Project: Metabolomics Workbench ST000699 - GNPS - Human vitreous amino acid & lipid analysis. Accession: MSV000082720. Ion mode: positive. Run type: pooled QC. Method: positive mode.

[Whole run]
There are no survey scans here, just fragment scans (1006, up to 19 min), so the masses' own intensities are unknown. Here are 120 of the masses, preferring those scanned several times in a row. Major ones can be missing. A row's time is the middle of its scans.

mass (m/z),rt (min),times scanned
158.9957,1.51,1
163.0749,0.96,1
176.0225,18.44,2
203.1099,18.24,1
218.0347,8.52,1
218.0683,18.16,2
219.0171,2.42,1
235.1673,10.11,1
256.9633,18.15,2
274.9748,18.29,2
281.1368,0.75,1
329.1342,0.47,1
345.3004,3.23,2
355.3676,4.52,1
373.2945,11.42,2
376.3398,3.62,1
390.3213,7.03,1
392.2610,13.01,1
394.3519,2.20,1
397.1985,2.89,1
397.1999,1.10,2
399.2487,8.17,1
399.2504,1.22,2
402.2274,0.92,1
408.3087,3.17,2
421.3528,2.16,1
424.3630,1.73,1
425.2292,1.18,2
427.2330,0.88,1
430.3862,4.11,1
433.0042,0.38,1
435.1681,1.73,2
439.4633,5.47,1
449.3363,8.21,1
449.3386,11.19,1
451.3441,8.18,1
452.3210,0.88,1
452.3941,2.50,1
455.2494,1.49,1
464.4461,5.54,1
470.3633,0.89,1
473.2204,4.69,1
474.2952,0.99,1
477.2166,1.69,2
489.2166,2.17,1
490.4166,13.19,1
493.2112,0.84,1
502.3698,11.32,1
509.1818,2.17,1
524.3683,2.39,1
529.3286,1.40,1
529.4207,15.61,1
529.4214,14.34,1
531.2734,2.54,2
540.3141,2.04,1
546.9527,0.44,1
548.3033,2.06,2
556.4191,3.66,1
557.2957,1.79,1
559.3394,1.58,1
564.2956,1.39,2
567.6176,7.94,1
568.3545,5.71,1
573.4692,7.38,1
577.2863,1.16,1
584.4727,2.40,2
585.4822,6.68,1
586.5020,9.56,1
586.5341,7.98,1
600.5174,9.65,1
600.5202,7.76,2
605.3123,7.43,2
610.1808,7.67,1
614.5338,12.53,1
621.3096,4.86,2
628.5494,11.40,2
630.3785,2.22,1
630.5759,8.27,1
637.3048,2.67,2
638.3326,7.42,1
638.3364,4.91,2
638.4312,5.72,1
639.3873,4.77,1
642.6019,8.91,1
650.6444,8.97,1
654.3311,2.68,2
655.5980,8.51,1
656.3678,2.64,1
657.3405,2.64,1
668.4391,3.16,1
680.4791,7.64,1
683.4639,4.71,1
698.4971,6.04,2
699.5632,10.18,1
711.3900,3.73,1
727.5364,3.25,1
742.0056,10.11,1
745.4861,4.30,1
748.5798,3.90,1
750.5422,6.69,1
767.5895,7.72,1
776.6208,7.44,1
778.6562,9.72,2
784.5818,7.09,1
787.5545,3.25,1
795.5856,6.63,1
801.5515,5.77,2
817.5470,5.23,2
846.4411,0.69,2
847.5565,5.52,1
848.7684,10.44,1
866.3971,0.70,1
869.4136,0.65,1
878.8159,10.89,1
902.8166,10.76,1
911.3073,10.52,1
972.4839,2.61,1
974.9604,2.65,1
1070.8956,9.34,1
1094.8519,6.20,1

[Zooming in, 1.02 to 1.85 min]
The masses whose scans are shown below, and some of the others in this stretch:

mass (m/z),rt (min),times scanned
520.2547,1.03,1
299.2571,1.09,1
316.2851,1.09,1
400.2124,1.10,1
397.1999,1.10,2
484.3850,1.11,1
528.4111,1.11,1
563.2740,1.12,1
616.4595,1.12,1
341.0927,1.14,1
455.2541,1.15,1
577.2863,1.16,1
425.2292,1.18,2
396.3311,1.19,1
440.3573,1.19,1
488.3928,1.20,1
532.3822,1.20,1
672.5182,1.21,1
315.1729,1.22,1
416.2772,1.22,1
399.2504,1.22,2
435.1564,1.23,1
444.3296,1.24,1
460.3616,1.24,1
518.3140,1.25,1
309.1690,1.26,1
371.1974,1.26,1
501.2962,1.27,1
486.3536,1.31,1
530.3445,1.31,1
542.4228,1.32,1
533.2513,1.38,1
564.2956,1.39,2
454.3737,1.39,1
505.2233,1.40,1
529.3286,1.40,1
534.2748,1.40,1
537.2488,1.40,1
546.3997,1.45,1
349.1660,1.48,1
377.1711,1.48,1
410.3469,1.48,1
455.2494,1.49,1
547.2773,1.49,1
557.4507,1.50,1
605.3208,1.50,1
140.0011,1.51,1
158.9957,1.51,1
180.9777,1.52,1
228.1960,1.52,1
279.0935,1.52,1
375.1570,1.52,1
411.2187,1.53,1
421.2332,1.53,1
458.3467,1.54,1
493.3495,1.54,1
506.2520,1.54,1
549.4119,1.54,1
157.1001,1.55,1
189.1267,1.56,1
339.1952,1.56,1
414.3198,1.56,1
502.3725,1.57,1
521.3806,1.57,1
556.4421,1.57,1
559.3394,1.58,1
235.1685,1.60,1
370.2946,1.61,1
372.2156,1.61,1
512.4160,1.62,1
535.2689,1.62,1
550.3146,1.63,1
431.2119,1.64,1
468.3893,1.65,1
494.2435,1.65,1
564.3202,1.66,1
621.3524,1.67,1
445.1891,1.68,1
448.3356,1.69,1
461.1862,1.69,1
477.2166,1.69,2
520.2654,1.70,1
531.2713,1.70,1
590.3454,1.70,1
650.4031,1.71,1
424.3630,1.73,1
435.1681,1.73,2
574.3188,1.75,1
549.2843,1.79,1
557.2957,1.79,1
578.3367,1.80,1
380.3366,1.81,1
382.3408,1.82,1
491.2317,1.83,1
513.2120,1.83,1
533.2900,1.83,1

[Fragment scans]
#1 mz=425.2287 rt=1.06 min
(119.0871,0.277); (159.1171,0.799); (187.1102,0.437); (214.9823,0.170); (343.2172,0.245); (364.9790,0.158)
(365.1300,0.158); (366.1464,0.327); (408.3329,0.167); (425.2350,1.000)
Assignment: Fragments with one fitting formula: 159.1171 C12H15+.

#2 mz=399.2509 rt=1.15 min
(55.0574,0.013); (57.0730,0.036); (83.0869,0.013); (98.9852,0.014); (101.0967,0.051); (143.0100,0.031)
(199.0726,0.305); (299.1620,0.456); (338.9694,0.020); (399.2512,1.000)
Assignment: [M+H]+, C18H39O7P, CCCCOCCOP(=O)(OCCOCCCC)OCCOCCCC, Tri(butoxyethyl)phosphate [level 2]. Belongs to Organic acids and derivatives / Organic phosphoric acids and derivatives.
Annotated peaks:
m/z 399.2512 precursor
m/z 299.1620 C12H28O6P+ (*OP(=O)(OCCOCCCC)OCCOCCCC)
m/z 199.0726 C6H16O5P+
m/z 143.0100 C2H8O5P+
m/z 101.0967 C6H13O+ (*CCOCCCC)
m/z 98.9852 H4O4P+

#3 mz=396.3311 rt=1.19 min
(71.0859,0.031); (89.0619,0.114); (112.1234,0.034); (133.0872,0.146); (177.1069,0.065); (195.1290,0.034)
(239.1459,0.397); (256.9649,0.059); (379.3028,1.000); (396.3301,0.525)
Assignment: Tentative composition C20H46NO6+. The call may need more than this one scan.
Annotated peaks:
m/z 396.3301 precursor
m/z 379.3028 C20H43O6+ (NH3 lost)
Candidates for C20H42O6 [M+NH4]+, with the chance of each:
2-[2-[2-[2-(2-decoxyethoxy)ethoxy]ethoxy]ethoxy]ethanol, CCCCCCCCCCOCCOCCOCCOCCOCCO, p=0.30
CCCCC(C)CCCCOCCOCCOCCOCCOCCO, p=0.03
other, p=0.67

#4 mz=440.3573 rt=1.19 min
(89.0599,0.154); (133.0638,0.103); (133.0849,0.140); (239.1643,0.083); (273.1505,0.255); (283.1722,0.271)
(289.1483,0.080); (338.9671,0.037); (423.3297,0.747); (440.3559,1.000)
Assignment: [M+NH4]+ of C22H46O7; a weak lead is CCCCCCCCCCOCCOCCOCCOCCOCCOCCO or something close to it. Class: Organooxygen compounds.
Annotated peaks:
m/z 440.3559 precursor
m/z 423.3297 C22H47O7+ (NH3 lost)
m/z 239.1643 C14H23O3+
m/z 133.0849 C6H13O3+
m/z 133.0638 C9H9O+
m/z 89.0599 C4H9O2+

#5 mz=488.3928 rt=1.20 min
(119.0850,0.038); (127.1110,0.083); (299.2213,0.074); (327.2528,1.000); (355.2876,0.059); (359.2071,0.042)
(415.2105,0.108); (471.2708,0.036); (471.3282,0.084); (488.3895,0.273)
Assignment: Tentative composition C27H54NO6+.
Annotated peaks:
m/z 488.3895 precursor
m/z 327.2528 C19H35O4+
m/z 299.2213 C17H31O4+
m/z 127.1110 C8H15O+

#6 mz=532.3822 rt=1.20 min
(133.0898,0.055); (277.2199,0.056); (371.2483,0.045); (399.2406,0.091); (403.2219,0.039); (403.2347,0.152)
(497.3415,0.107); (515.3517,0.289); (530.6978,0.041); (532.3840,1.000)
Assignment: Ion formula C28H54NO8+; adduct and structure open. This scan alone may not settle the call.

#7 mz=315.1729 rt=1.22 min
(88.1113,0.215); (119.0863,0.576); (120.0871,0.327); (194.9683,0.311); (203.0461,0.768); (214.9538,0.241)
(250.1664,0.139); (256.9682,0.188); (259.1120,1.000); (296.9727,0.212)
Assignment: Losses from the precursor: C4H8 to 259.1120. Fragments with one fitting formula: 119.0863 C9H11+, 88.1113 C5H14N+.

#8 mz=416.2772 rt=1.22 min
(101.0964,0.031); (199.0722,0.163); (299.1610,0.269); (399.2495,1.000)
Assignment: Appears at about the same time as scan 2, and the two masses fit one molecule, C18H39O7P, as [M+H]+ there and [M+NH4]+ here. The ion is then C18H43NO7P+.
Annotated peaks:
m/z 399.2495 C18H40O7P+ (NH3 lost)
m/z 299.1610 C12H28O6P+
m/z 199.0722 C6H16O5P+

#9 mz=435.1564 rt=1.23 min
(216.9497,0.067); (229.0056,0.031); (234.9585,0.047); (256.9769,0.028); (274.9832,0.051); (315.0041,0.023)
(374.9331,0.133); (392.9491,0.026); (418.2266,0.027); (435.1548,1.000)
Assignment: Tentative composition C24H28KO5+. Another ion of the same compound would help confirm this.

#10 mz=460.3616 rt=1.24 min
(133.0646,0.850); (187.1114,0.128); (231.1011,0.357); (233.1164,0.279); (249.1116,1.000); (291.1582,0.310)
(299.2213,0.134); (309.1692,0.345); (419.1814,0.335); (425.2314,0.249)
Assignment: Ion formula C25H50NO6+; adduct and structure open. This scan alone may not settle the call.

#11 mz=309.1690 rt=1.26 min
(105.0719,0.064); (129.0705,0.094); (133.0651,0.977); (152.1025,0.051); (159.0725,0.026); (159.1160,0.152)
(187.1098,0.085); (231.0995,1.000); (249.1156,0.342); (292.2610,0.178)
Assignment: Tentative composition C17H25O5+. This scan alone may not settle the call.

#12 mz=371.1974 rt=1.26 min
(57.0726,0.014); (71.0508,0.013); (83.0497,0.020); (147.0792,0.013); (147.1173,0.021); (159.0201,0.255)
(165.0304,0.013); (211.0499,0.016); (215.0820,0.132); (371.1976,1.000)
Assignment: Likely metal adduct ion.

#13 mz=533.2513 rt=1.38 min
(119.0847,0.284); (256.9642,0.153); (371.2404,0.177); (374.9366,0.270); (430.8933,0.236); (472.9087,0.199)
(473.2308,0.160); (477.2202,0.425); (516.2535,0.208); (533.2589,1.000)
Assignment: Losses from the precursor: C2H4O2 to 473.2308. Fragments with one fitting formula: 119.0847 C9H11+.

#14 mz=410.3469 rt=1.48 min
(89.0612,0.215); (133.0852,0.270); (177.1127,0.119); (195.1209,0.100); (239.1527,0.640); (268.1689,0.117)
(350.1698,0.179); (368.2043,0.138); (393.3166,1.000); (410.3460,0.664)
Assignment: Ion formula C21H48NO6+; adduct and structure open. This scan alone may not settle the call.

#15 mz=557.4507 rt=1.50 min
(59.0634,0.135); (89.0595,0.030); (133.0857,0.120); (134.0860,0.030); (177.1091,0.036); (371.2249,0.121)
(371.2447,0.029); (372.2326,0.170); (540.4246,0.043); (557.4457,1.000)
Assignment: Losses from the precursor: NH3 to 540.4246. Fragments with one fitting formula: 89.0595 C4H9O2+. Often a marker: 89.0595 (polyethylene glycol unit); isomers are possible.

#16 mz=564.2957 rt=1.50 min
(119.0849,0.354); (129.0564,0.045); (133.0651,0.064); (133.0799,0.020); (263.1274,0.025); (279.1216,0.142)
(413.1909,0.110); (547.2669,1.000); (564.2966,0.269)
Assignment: Tentative composition C33H42NO7+.
Annotated peaks:
m/z 564.2966 precursor
m/z 547.2669 C33H39O7+ (NH3 lost)
m/z 279.1216 C15H19O5+
m/z 133.0651 C9H9O+
m/z 119.0849 C9H11+

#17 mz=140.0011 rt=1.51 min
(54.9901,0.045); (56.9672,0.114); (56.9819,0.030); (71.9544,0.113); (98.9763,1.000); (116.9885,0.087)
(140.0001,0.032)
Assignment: Likely inorganic or metal-containing ion.

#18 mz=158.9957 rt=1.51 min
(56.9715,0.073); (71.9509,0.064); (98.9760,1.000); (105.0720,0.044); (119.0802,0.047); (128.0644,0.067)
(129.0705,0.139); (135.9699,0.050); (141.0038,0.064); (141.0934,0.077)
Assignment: Likely inorganic or metal-containing ion.

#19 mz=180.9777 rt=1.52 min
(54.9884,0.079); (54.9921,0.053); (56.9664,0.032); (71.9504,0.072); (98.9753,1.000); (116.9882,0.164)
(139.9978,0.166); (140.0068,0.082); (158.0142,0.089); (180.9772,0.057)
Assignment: Likely inorganic or metal-containing ion.

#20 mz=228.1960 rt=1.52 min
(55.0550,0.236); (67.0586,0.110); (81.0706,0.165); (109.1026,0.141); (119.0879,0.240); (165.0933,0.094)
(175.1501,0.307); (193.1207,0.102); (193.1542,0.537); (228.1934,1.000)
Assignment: Fragments with one fitting formula: 81.0706 C6H9+, 55.0550 C4H7+.

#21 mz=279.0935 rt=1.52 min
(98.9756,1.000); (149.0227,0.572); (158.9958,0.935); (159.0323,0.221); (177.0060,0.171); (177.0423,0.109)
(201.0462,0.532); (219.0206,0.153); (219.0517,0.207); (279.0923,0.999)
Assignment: Ion formula C18H16OP+; adduct and structure open. Some main peaks are unassigned, so the spectrum may be mixed.

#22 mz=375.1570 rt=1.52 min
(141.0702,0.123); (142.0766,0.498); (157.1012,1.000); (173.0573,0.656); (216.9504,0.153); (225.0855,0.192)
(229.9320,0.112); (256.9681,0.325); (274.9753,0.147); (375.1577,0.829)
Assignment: Ion C22H24NaO4+, likely [M+Na]+ of C22H24O4; structure open.
Annotated peaks:
m/z 375.1577 precursor
m/z 173.0573 C9H10NaO2+
m/z 157.1012 C12H13+
m/z 142.0766 C11H10+•
m/z 141.0702 C11H9+

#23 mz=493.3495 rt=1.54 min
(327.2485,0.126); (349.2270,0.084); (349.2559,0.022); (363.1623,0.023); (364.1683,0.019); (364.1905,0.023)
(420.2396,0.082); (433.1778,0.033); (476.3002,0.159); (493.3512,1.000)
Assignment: Ion formula C27H50NaO6+; adduct and structure open. This scan alone may not settle the call.

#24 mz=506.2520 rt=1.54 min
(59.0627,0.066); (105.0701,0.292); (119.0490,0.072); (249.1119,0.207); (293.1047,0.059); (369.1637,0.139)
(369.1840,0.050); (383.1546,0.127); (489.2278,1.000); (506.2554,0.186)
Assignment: Tentative composition C30H36NO6+.
Annotated peaks:
m/z 506.2554 precursor
m/z 489.2278 C30H33O6+ (NH3 lost)
m/z 369.1840 C26H25O2+
m/z 249.1119 C14H17O4+
m/z 119.0490 C8H7O+
m/z 105.0701 C8H9+

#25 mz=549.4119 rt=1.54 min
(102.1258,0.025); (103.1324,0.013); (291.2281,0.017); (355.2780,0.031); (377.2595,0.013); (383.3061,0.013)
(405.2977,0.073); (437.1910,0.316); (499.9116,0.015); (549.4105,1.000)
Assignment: Tentative composition C31H58NaO6+. This scan alone may not settle the call.

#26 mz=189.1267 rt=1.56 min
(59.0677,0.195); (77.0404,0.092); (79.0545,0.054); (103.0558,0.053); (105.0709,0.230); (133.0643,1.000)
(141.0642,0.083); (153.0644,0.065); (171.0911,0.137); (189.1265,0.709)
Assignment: Tentative composition C13H17O+. The call may need more than this one scan.
Annotated peaks:
m/z 189.1265 precursor
m/z 133.0643 C9H9O+ (C4H8 lost)
m/z 105.0709 C8H9+ (C5H8O lost)
m/z 79.0545 C6H7+

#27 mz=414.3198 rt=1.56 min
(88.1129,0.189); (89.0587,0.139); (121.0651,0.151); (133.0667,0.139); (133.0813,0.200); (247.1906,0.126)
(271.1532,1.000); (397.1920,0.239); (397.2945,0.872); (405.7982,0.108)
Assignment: Losses from the precursor: NH3 to 397.2945. Formula candidates: C23H44NO5+, score 0.87. Under C23H44NO5+: assigned product ions: 397.2945 C23H41O5+, 271.1532 C14H23O5+, 247.1906 C13H27O4+, 121.0651 C8H9O+.

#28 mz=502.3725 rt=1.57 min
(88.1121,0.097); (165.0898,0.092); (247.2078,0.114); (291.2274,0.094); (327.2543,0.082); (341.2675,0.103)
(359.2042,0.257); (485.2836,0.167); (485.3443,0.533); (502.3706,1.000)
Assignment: Fragments with one fitting formula: 88.1121 C5H14N+.

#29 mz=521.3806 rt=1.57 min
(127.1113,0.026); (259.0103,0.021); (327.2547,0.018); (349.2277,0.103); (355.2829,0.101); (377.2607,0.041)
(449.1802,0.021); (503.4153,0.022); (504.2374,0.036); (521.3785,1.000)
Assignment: Ion formula C29H54NaO6+; adduct and structure open.

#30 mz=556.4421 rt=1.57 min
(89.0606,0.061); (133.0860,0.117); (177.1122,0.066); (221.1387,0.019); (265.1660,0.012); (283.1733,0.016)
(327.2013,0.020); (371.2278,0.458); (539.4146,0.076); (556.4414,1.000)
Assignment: Likely Octaethylene glycol monododecyl ether, CCCCCCCCCCCCOCCOCCOCCOCCOCCOCCOCCOCCO or a close isomer (C28H58O9, [M+NH4]+). Class: Organooxygen compounds.
Annotated peaks:
m/z 556.4414 precursor
m/z 539.4146 C28H59O9+ (NH3 lost)
m/z 371.2278 C16H35O9+
m/z 327.2013 C14H31O8+
m/z 221.1387 C10H21O5+
m/z 177.1122 C8H17O4+
m/z 133.0860 C6H13O3+
m/z 89.0606 C4H9O2+

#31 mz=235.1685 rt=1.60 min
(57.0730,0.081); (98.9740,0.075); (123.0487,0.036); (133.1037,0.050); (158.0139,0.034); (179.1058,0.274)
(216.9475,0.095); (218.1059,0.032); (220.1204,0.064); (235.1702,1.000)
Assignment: Ion C15H23O2+, likely [M+H]+ of C15H22O2; structure open.

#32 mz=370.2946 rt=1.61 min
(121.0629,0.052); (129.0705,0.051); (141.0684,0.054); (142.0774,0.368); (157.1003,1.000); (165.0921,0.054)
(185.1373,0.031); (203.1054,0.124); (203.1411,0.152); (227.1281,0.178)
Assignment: Tentative composition C21H40NO4+.
Annotated peaks:
m/z 227.1281 C12H19O4+
m/z 203.1054 C13H15O2+
m/z 165.0921 C10H13O2+
m/z 157.1003 C12H13+
m/z 142.0774 C11H10+•
m/z 129.0705 C10H9+
Candidates for C21H36O4 [M+NH4]+, with the chance of each:
2-[2-[2-(4-nonylphenoxy)ethoxy]ethoxy]ethanol, CCCCCCCCCc1ccc(OCCOCCOCCO)cc1, p=0.21
CCCCCCC(C)(C)c1ccc(OCCOCCOCCO)cc1, p=0.04
other, p=0.75

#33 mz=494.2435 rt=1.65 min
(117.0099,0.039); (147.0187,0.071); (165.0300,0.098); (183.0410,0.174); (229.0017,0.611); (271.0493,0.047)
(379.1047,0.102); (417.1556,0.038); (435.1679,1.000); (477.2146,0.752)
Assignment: Tentative composition C22H42NO7P2+. Another ion of the same compound would help confirm this.
Annotated peaks:
m/z 477.2146 C22H39O7P2+ (NH3 lost)
m/z 435.1679 C19H33O7P2+ (C3H9N lost)
m/z 379.1047 C15H25O7P2+
m/z 271.0493 C8H17O6P2+
m/z 229.0017 C5H11O6P2+
m/z 165.0300 C5H10O4P+

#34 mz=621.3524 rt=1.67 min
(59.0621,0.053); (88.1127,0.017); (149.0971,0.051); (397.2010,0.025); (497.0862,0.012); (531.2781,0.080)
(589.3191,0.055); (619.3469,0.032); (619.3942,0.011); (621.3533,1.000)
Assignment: Fragments with one fitting formula: 149.0971 C10H13O+, 88.1127 C5H14N+.

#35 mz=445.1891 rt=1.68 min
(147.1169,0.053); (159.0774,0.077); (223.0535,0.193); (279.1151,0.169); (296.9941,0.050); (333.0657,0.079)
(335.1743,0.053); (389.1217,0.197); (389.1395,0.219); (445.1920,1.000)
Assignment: Fragments with one fitting formula: 147.1169 C11H15+. Formula candidates: C22H29N4O4S+, score 0.16.

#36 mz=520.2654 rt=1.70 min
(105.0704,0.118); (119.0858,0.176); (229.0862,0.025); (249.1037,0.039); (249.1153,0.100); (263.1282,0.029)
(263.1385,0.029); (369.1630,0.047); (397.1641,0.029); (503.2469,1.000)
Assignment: Fragments with one fitting formula: 119.0858 C9H11+, 105.0704 C8H9+.

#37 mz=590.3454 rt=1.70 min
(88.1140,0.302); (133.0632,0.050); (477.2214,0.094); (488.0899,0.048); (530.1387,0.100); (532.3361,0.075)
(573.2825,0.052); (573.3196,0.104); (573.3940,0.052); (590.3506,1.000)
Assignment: Losses from the precursor: NH3 to 573.3196.

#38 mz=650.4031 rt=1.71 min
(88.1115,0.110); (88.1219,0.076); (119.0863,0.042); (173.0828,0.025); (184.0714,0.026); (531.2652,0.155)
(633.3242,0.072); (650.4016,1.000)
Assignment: Fragments with one fitting formula: 119.0863 C9H11+, 88.1115 C5H14N+.

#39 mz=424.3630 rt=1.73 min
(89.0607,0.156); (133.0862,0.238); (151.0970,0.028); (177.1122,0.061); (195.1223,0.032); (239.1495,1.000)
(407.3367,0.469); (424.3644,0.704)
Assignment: Likely Laureth-5, CCCCCCCCCCCCOCCOCCOCCOCCOCCO or a close isomer (C22H46O6, [M+NH4]+). Class: Organooxygen compounds.
Annotated peaks:
m/z 424.3644 precursor
m/z 407.3367 C22H47O6+ (NH3 lost)
m/z 239.1495 C10H23O6+

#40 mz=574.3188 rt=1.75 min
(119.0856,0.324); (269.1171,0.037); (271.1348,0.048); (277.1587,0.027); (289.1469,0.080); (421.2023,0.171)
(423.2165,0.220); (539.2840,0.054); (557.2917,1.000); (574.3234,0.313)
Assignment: Losses from the precursor: NH3 to 557.2917. Fragments with one fitting formula: 119.0856 C9H11+.

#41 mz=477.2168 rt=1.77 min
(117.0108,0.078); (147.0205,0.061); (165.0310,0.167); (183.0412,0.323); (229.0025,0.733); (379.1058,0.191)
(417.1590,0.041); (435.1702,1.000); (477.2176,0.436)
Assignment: Tentative composition C22H39O7P2+. Class: Benzene and substituted derivatives.
Annotated peaks:
m/z 477.2176 precursor
m/z 435.1702 C19H33O7P2+ (C3H6 lost)
m/z 417.1590 C19H31O6P2+ (C3H8O lost)
m/z 379.1058 C15H25O7P2+ (C7H14 lost)
m/z 229.0025 C5H11O6P2+
m/z 165.0310 C5H10O4P+
m/z 147.0205 C5H8O3P+

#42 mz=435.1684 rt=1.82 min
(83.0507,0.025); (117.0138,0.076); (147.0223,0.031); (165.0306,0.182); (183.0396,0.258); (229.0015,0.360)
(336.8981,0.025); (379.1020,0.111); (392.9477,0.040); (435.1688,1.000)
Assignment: Ion C19H33O7P2+, likely [M+H]+ of C19H32O7P2; structure open. Class: Benzene and substituted derivatives. This scan alone may not settle the call.
Annotated peaks:
m/z 435.1688 precursor
m/z 229.0015 C5H11O6P2+
m/z 165.0306 C5H10O4P+
Candidates for C19H32O7P2 [M+H]+, with the chance of each:
CC(C)(C)c1ccc(OP2OCC(CO)(COP(O)O)CO2)c(C(C)(C)C)c1 (in silico), p=0.16
other, p=0.84

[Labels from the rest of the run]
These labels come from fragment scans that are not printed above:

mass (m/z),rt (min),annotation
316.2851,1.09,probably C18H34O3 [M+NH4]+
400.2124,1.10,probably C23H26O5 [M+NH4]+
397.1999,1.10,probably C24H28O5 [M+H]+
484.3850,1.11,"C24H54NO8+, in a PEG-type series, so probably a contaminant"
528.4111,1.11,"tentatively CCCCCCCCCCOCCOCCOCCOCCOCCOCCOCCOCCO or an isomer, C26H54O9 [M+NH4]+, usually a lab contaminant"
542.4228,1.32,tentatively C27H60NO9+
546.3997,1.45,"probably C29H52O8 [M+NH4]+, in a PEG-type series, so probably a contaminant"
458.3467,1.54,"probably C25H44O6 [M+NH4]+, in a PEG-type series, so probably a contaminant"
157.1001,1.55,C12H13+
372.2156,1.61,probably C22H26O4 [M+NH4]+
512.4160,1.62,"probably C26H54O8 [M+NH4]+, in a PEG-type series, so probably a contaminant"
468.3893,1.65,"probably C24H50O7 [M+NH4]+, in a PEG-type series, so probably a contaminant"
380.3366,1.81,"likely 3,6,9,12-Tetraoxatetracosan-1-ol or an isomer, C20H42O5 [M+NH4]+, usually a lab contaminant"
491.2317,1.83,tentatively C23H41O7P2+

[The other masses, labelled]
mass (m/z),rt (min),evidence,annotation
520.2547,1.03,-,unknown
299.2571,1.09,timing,probably [M+H]+ of the molecule that gives 316.2851 (C18H34O3)
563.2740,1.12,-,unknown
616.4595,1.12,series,"probably an ethoxylated polymer, one of a series 44.026 Da apart in neutral mass"
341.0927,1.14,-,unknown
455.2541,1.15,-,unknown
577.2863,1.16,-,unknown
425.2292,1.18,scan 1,unknown
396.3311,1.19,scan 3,"tentatively C20H46NO6+, in a PEG-type series, so probably a contaminant"
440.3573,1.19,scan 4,"tentatively CCCCCCCCCCOCCOCCOCCOCCOCCOCCO or an isomer, C22H46O7 [M+NH4]+, usually a lab contaminant"
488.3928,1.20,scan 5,tentatively C27H54NO6+
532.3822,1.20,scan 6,probably C28H54NO8+
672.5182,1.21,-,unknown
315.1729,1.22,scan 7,unknown
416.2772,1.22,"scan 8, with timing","probably [M+NH4]+ of the molecule that gives 399.2504 (putatively Tri(butoxyethyl)phosphate), usually a lab contaminant"
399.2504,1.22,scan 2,"putatively Tri(butoxyethyl)phosphate, C18H39O7P [M+H]+, usually a lab contaminant"
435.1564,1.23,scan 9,tentatively C24H28KO5+
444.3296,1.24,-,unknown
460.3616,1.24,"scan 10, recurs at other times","probably C25H50NO6+ (perhaps background, or a peak's tail)"
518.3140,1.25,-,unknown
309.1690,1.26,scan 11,tentatively C17H25O5+
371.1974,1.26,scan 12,probably a metal adduct ion
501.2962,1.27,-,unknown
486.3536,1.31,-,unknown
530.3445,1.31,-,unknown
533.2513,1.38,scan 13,unknown
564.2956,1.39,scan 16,tentatively C33H42NO7+
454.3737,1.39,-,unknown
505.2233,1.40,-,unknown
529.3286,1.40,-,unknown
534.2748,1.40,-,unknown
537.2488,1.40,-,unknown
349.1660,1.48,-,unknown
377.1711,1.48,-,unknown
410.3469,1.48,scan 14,probably C21H48NO6+
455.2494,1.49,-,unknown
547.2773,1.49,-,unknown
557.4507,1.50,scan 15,unknown
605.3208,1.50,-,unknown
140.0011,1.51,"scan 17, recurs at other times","probably an inorganic or metal-containing ion (perhaps background, or a peak's tail)"
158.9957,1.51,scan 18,probably an inorganic or metal-containing ion
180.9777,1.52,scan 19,probably an inorganic or metal-containing ion
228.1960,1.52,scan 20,unknown
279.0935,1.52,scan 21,probably C18H16OP+ (the spectrum may be mixed)
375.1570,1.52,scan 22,probably C22H24O4 [M+Na]+
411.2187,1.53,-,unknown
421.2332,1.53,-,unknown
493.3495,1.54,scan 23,probably C27H50NaO6+
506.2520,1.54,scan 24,tentatively C30H36NO6+
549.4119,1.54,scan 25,tentatively C31H58NaO6+
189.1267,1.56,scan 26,tentatively C13H17O+
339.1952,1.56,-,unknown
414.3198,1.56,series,"probably an ethoxylated polymer, one of a series 44.026 Da apart in neutral mass"
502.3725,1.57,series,"probably an ethoxylated polymer, one of a series 44.026 Da apart in neutral mass"
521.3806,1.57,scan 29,probably C29H54NaO6+
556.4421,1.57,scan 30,"likely Octaethylene glycol monododecyl ether or an isomer, C28H58O9 [M+NH4]+, usually a lab contaminant"
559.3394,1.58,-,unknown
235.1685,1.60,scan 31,probably C15H22O2 [M+H]+
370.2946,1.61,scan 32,"tentatively C21H40NO4+, in a PEG-type series, so probably a contaminant"
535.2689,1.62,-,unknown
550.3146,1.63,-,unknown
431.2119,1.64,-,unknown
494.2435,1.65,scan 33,tentatively C22H42NO7P2+
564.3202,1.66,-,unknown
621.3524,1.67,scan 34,unknown
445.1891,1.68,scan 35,unknown
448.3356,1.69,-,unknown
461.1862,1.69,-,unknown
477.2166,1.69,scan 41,tentatively C22H39O7P2+
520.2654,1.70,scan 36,unknown
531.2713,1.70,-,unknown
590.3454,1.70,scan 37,unknown
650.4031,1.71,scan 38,unknown
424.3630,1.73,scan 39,"likely Laureth-5 or an isomer, C22H46O6 [M+NH4]+, usually a lab contaminant"
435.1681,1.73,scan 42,probably C19H32O7P2 [M+H]+
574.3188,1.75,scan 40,unknown
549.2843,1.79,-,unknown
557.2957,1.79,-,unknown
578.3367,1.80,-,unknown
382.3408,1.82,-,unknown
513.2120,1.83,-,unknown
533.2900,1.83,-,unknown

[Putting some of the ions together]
- At 1.09 min, 2 masses probably come from one molecule, C18H34O3: 316.2851 [M+NH4]+ and 299.2571 [M+H]+.
- At 1.22 min, 2 masses probably come from one molecule, putatively Tri(butoxyethyl)phosphate (C18H39O7P), usually a lab contaminant: 399.2504 [M+H]+ and 416.2772 [M+NH4]+.